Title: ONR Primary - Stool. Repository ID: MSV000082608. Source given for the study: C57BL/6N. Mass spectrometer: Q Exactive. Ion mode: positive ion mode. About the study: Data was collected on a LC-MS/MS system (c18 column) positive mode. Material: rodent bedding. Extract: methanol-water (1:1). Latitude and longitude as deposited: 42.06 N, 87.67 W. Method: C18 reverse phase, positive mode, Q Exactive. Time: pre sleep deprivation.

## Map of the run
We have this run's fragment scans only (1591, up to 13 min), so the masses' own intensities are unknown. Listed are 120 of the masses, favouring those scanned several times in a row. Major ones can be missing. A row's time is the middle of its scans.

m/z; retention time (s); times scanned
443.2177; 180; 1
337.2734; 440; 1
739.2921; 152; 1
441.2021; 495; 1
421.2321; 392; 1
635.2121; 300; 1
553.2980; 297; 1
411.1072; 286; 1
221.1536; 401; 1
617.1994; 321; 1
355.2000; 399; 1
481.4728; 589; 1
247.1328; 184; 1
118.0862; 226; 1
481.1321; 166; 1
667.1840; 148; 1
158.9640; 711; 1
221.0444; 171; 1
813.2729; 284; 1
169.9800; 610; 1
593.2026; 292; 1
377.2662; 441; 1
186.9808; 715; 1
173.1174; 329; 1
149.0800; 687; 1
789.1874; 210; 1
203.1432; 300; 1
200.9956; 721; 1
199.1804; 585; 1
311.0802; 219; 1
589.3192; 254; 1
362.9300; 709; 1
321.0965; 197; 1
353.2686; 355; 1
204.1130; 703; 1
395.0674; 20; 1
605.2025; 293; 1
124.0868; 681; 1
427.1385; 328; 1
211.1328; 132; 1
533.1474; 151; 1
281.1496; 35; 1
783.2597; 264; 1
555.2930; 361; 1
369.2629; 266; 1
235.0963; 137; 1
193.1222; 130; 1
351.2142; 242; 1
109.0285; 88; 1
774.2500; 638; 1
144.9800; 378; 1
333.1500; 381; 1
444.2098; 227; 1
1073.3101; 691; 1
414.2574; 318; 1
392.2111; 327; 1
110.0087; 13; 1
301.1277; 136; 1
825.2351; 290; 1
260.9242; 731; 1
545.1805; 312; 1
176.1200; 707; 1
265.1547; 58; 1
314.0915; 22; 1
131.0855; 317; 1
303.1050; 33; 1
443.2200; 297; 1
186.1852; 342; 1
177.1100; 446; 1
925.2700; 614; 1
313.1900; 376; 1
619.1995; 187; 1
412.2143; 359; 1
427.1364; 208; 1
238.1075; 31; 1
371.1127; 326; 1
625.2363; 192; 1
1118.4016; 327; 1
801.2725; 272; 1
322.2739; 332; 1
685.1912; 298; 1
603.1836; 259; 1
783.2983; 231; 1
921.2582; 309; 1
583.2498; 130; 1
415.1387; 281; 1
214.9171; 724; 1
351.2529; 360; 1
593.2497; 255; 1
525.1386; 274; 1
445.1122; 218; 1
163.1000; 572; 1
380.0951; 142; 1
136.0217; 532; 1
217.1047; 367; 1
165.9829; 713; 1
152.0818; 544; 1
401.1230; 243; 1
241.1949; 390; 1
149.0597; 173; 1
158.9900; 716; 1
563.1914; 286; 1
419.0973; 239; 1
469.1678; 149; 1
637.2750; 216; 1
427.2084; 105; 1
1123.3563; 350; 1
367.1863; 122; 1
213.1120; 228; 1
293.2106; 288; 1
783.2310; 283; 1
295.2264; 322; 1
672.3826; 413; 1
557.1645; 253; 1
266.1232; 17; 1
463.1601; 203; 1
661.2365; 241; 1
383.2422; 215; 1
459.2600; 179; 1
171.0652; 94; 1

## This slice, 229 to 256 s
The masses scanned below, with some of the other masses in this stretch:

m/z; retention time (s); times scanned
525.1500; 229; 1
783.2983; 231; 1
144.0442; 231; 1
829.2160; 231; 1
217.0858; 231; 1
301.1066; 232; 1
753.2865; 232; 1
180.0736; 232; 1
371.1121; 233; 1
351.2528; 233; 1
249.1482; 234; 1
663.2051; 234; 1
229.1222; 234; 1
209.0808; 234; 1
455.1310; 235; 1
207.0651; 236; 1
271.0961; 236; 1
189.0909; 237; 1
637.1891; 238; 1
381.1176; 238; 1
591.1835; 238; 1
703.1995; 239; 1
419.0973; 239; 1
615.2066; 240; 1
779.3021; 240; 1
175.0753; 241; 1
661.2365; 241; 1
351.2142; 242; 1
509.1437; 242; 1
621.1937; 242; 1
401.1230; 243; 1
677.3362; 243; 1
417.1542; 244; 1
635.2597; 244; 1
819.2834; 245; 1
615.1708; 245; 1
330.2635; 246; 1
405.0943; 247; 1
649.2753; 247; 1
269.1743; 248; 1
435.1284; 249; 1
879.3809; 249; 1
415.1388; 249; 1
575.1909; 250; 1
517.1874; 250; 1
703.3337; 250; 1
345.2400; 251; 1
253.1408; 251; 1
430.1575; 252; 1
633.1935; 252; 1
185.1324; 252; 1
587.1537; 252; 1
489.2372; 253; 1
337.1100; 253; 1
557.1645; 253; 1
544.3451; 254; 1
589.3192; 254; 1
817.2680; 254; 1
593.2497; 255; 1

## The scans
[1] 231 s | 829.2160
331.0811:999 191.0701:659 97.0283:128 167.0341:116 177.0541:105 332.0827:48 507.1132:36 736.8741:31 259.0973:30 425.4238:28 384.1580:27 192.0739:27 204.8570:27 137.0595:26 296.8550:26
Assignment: Ion C39H41O20+, likely [M+H]+ of C39H40O20; structure open. Estimated probability 0.90.
Peaks: 97.0283 C5H5O2+; 167.0341 C8H7O4+; 177.0541 C10H9O3+; 191.0701 C11H11O3+; 331.0811 C17H15O7+

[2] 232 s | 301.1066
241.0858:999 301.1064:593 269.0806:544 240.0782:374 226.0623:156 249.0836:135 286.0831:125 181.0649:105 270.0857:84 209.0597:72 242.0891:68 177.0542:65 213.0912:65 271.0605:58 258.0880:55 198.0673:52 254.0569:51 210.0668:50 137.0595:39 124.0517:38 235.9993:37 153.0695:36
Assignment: C17H16O5, [M+H]+: 3,4,6-trimethoxyphenanthrene-2,7-diol or an isomer (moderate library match). COc1cc2c(ccc3cc(O)c(OC)c(OC)c32)cc1O.
Peaks: 153.0695 C12H9+; 181.0649 C13H9O+; 209.0597 C14H9O2+ (C3H8O3 lost); 213.0912 C14H13O2+ (C3H4O3 lost); 226.0623 C14H10O3+•; 240.0782 C15H12O3+•; 241.0858 C15H13O3+ (C2H4O2 lost); 269.0806 C16H13O4+ (CH4O lost); 271.0605 C15H11O5+ (C2H6 lost); 286.0831 C16H14O5+•; 301.1064 C17H17O5+ precursor

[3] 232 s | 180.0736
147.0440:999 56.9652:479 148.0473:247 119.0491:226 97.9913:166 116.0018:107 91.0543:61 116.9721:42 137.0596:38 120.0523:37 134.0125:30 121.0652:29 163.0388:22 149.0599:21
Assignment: Tentatively Methyl 4-hydroxycinnamate, COC(=O)C=Cc1ccc(O)cc1 (C10H10O3, [M+H]+). Estimated probability 0.61. Likely class: Cinnamic acids and derivatives. The selected precursor is its M+1 isotope peak.

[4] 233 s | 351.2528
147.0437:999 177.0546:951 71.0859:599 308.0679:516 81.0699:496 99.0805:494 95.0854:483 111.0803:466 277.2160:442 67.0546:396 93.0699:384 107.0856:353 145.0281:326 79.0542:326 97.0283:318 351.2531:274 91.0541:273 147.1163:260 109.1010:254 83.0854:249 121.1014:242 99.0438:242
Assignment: Tentative composition C21H35O4+. Estimated probability 0.62.
Peaks: 67.0546 C5H7+; 71.0859 C5H11+; 79.0542 C6H7+; 81.0699 C6H9+; 83.0854 C6H11+; 91.0541 C7H7+; 93.0699 C7H9+; 95.0854 C7H11+; 97.0283 C5H5O2+; 99.0438 C5H7O2+; 99.0805 C6H11O+; 107.0856 C8H11+; 109.1010 C8H13+; 111.0803 C7H11O+; 121.1014 C9H13+; 145.0281 C9H5O2+; 147.0437 C9H7O2+; 147.1163 C11H15+; 177.0546 C10H9O3+; 277.2160 C18H29O2+ (C3H6O2 lost); 351.2531 C21H35O4+ precursor

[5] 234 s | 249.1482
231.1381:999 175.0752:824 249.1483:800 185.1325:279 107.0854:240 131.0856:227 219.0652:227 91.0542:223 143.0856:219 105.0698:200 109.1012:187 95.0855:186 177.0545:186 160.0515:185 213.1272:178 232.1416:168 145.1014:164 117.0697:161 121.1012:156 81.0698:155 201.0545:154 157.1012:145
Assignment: Ion C15H21O3+, likely [M+H]+ of C15H20O3; structure open. Estimated probability 0.99.
Peaks: 81.0698 C6H9+; 91.0542 C7H7+; 95.0855 C7H11+; 105.0698 C8H9+; 107.0854 C8H11+; 109.1012 C8H13+; 117.0697 C9H9+; 121.1012 C9H13+; 131.0856 C10H11+; 143.0856 C11H11+; 145.1014 C11H13+; 157.1012 C12H13+ (C3H8O3 lost); 160.0515 C10H8O2+•; 175.0752 C11H11O2+ (C4H10O lost); 177.0545 C10H9O3+ (C5H12 lost); 185.1325 C14H17+ (CH2O2 + H2O lost); 213.1272 C15H17O+ (2 H2O lost); 231.1381 C15H19O2+ (H2O lost); 249.1483 C15H21O3+ precursor
Chance of each structure for C15H20O3 [M+H]+: Atractylenolide III, C=C1CCCC2(C)CC3(O)OC(=O)C(C)=C3CC12: 0.20; parthenolide, C=C1C(=O)OC2C1CCC(C)=CCCC1(C)OC21: 0.03; something else: 0.77

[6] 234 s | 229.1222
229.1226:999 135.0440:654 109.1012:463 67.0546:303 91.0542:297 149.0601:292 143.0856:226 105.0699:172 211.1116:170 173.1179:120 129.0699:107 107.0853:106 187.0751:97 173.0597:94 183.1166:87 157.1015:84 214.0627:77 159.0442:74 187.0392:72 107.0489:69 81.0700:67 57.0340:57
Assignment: The ion is C15H17O2+. Estimated probability 1.00.
Peaks: 57.0340 C3H5O+; 67.0546 C5H7+; 81.0700 C6H9+; 91.0542 C7H7+; 105.0699 C8H9+; 107.0489 C7H7O+; 107.0853 C8H11+; 109.1012 C8H13+; 129.0699 C10H9+; 135.0440 C8H7O2+ (C7H10 lost); 143.0856 C11H11+ (C4H6O2 lost); 149.0601 C9H9O2+ (C6H8 lost); 157.1015 C12H13+ (C3H4O2 lost); 159.0442 C10H7O2+ (C5H10 lost); 173.0597 C11H9O2+ (C4H8 lost); 183.1166 C14H15+ (CH2O2 lost); 187.0751 C12H11O2+ (C3H6 lost); 211.1116 C15H15O+ (H2O lost); 229.1226 C15H17O2+ precursor

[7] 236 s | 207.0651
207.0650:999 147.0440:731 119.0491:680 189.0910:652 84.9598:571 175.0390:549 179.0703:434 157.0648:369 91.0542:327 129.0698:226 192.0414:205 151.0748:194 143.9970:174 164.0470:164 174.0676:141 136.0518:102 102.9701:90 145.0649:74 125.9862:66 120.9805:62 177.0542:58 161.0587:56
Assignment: The ion is C11H11O4+. Estimated probability 1.00.
Peaks: 91.0542 C7H7+; 119.0491 C8H7O+ (C3H4O3 lost); 129.0698 C10H9+ (CH2O4 lost); 136.0518 C8H8O2+•; 145.0649 C10H9O+ (CH2O3 lost); 147.0440 C9H7O2+ (C2H4O2 lost); 151.0748 C9H11O2+ (C2O2 lost); 164.0470 C9H8O3+•; 175.0390 C10H7O3+ (CH4O lost); 177.0542 C10H9O3+ (CH2O lost); 179.0703 C10H11O3+ (CO lost); 192.0414 C10H8O4+•; 207.0650 C11H11O4+ precursor

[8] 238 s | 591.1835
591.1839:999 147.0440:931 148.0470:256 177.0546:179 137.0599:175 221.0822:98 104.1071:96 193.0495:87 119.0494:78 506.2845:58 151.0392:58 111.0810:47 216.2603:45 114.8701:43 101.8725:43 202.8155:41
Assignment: Tentative composition C30H32NaO11+. This ion alone may not settle the call. Estimated probability 0.64.
Peaks: 111.0810 C7H11O+; 119.0494 C8H7O+; 137.0599 C8H9O2+; 147.0440 C9H7O2+; 151.0392 C8H7O3+; 177.0546 C10H9O3+; 193.0495 C10H9O4+; 591.1839 C30H32NaO11+ precursor

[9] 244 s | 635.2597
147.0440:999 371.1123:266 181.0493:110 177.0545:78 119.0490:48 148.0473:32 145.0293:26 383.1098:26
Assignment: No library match. Ranked ion formulas (unconfirmed): C34H39N2O10+ 0.21.

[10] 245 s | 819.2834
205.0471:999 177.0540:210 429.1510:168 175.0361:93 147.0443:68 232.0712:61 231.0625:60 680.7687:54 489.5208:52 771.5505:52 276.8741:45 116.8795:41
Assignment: Tentative composition C41H48NaO16+. Estimated probability 0.51.
Peaks: 147.0443 C9H7O2+; 175.0361 C8H8NaO3+; 177.0540 C10H9O3+; 205.0471 C9H10NaO4+; 231.0625 C11H12NaO4+; 429.1510 C21H26NaO8+

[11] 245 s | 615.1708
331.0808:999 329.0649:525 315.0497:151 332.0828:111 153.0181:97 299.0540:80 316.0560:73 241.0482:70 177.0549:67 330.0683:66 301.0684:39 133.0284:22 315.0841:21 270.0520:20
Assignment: Tentative composition C30H31O14+. Estimated probability 0.76.
Peaks: 153.0181 C7H5O4+; 177.0549 C10H9O3+; 299.0540 C16H11O6+; 315.0497 C16H11O7+; 329.0649 C17H13O7+; 331.0808 C17H15O7+

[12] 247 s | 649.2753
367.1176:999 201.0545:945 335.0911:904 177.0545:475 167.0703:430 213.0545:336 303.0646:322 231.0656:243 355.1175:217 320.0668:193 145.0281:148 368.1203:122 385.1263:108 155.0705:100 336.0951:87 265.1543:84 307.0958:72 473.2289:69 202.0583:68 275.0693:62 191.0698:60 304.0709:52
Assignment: Ion C35H41N2O10+, likely [M+H]+ of C35H40N2O10; structure open. Estimated probability 0.85.
Peaks: 145.0281 C9H5O2+; 155.0705 C8H11O3+; 167.0703 C9H11O3+; 177.0545 C10H9O3+; 191.0698 C11H11O3+; 201.0545 C12H9O3+; 213.0545 C13H9O3+; 231.0656 C13H11O4+; 265.1543 C14H21N2O3+; 275.0693 C18H11O3+; 303.0646 C19H11O4+; 307.0958 C19H15O4+; 320.0668 C19H12O5+•; 335.0911 C20H15O5+; 355.1175 C20H19O6+; 367.1176 C21H19O6+; 473.2289 C25H33N2O7+
Chance of each structure for C35H40N2O10 [M+H]+: COc1cc(C=CC(=O)NCCCCNC(=O)C=Cc2cc(OC)c3c(c2)C(CO)C(c2cc(OC)c(O)c(OC)c2)O3)ccc1O (in silico): 0.10; something else: 0.90

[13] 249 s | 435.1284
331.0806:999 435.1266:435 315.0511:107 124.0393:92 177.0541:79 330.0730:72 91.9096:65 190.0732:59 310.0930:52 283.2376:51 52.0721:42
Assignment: Tentative composition C21H23O10+. Estimated probability 0.63.
Peaks: 177.0541 C10H9O3+; 315.0511 C16H11O7+; 331.0806 C17H15O7+; 435.1266 C21H23O10+ precursor

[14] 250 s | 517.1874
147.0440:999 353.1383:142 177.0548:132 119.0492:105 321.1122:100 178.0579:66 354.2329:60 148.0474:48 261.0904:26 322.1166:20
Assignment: Tentative composition C30H29O8+. This scan alone may not settle the call. Estimated probability 0.74.
Peaks: 119.0492 C8H7O+; 147.0440 C9H7O2+; 177.0548 C10H9O3+; 321.1122 C20H17O4+; 353.1383 C21H21O5+

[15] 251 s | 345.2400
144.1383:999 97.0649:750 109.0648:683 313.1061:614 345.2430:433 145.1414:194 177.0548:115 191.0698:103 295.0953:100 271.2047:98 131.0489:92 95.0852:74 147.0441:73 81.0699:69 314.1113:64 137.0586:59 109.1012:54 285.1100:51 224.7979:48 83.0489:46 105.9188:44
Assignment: Ion C22H33O3+, likely [M+H]+ of C22H32O3; structure open.

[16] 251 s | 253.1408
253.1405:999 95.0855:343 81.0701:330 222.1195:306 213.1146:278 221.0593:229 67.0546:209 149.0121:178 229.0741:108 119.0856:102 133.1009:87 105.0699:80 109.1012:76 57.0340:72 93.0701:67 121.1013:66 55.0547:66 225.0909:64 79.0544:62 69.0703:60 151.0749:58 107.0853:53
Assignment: Tentative composition C12H22NaO4+. The call may need more than this one scan. Estimated probability 0.79.
Peaks: 55.0547 C4H7+; 57.0340 C3H5O+; 67.0546 C5H7+; 69.0703 C5H9+; 79.0544 C6H7+; 81.0701 C6H9+; 93.0701 C7H9+; 95.0855 C7H11+; 105.0699 C8H9+; 107.0853 C8H11+; 109.1012 C8H13+; 119.0856 C9H11+; 121.1013 C9H13+; 133.1009 C10H13+; 151.0749 C9H11O2+; 253.1405 C12H22NaO4+ precursor

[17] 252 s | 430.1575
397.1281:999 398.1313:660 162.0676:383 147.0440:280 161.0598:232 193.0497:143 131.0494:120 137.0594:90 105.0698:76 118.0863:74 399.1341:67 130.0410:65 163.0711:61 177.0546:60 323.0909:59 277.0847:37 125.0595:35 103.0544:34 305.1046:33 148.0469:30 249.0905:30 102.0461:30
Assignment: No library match. No formula scored well. Neutral losses: CH4O to 398.1313. By mass alone: 118.0863 C5H12NO2+, 105.0698 C8H9+.

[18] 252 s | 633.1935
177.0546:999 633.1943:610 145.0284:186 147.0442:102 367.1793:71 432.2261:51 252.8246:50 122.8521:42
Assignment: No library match. Ranked ion formulas (unconfirmed): C29H33N2O14+ 0.13.

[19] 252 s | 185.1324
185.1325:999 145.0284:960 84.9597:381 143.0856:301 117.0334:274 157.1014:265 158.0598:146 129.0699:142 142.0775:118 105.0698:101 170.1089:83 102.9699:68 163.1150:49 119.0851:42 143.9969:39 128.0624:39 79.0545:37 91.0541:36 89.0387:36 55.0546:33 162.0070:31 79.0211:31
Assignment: The ion is C14H17+.

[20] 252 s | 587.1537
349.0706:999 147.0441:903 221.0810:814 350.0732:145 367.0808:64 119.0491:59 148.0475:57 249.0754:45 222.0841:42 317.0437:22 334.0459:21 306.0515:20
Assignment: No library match. Ranked ion formulas (unconfirmed): C24H31N2O13S+ 0.53. If C24H31N2O13S+: fragment formulas: 367.0808 C12H19N2O9S+, 349.0706 C12H17N2O8S+, 249.0754 C13H13O5+, 221.0810 C12H13O4+, 147.0441 C9H7O2+, 119.0491 C8H7O+.

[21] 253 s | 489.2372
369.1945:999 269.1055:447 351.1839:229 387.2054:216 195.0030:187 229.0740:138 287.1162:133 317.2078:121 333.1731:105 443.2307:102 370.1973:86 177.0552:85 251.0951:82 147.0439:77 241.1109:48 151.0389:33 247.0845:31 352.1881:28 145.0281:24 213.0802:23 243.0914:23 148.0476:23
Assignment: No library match. Ranked ion formulas (unconfirmed): C21H37N4O7S+ 0.27. Neutral losses: CH2O2 to 443.2307.

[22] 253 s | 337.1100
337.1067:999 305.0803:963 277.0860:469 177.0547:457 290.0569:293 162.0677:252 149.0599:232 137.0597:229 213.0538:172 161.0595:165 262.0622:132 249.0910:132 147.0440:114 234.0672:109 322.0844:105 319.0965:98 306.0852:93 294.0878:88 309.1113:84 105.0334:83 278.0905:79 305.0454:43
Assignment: Reads as calcium adduct ion (CaC17H19N3O2+). Estimated probability 0.64.

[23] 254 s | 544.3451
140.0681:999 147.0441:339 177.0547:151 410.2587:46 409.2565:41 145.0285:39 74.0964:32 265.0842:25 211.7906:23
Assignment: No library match. Ranked ion formulas (unconfirmed): C26H51NNaO9+ 0.43.

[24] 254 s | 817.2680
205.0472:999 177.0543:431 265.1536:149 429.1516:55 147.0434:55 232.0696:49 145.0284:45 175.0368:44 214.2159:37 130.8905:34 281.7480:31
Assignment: Tentative composition C41H46NaO16+. Estimated probability 0.61.
Peaks: 145.0284 C9H5O2+; 147.0434 C9H7O2+; 175.0368 C8H8NaO3+; 177.0543 C10H9O3+; 205.0472 C9H10NaO4+; 429.1516 C21H26NaO8+

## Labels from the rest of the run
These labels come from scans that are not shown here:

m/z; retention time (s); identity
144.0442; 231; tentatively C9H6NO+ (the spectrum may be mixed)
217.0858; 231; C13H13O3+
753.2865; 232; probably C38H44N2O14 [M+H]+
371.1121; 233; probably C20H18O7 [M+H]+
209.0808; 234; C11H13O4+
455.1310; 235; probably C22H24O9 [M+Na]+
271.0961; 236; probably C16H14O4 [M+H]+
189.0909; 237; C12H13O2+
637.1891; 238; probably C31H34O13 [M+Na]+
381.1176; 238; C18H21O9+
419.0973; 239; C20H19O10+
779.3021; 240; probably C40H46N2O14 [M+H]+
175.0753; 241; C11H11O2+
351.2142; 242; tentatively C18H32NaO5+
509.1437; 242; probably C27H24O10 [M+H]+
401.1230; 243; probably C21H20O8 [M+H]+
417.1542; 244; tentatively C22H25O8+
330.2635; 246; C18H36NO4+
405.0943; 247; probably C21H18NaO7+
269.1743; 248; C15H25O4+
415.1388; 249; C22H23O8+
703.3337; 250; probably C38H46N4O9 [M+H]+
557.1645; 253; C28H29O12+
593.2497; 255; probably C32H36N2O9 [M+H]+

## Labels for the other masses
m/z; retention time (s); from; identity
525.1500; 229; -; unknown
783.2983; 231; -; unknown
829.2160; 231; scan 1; probably C39H40O20 [M+H]+
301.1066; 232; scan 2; tentatively 3,4,6-trimethoxyphenanthrene-2,7-diol or an isomer, C17H16O5 [M+H]+
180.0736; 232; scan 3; perhaps an isotope peak of C10H11O3+
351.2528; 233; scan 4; tentatively C21H35O4+
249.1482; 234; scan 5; probably C15H20O3 [M+H]+
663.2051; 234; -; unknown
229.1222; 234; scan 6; C15H17O2+
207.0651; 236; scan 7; C11H11O4+
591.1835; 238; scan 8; tentatively C30H32NaO11+
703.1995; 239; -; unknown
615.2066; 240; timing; probably [M+H]+ of the molecule that gives 637.1891 (C31H34O13)
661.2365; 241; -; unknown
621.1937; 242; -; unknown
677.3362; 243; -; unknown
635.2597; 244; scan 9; unknown
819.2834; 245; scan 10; tentatively C41H48NaO16+
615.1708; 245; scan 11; tentatively C30H31O14+
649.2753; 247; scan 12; probably C35H40N2O10 [M+H]+
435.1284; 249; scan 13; tentatively C21H23O10+
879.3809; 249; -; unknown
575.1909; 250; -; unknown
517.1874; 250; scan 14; tentatively C30H29O8+
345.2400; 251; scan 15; probably C22H32O3 [M+H]+
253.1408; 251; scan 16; tentatively C12H22NaO4+
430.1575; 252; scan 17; unknown
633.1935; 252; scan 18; unknown
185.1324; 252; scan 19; probably C14H17+
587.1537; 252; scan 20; unknown
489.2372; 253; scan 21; unknown
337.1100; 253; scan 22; probably a calcium adduct ion
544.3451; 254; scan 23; unknown
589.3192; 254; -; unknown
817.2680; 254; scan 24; tentatively C41H46NaO16+

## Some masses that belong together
- At 238 s, 2 masses probably come from one molecule, C31H34O13: 637.1891 [M+Na]+ and 615.2066 [M+H]+.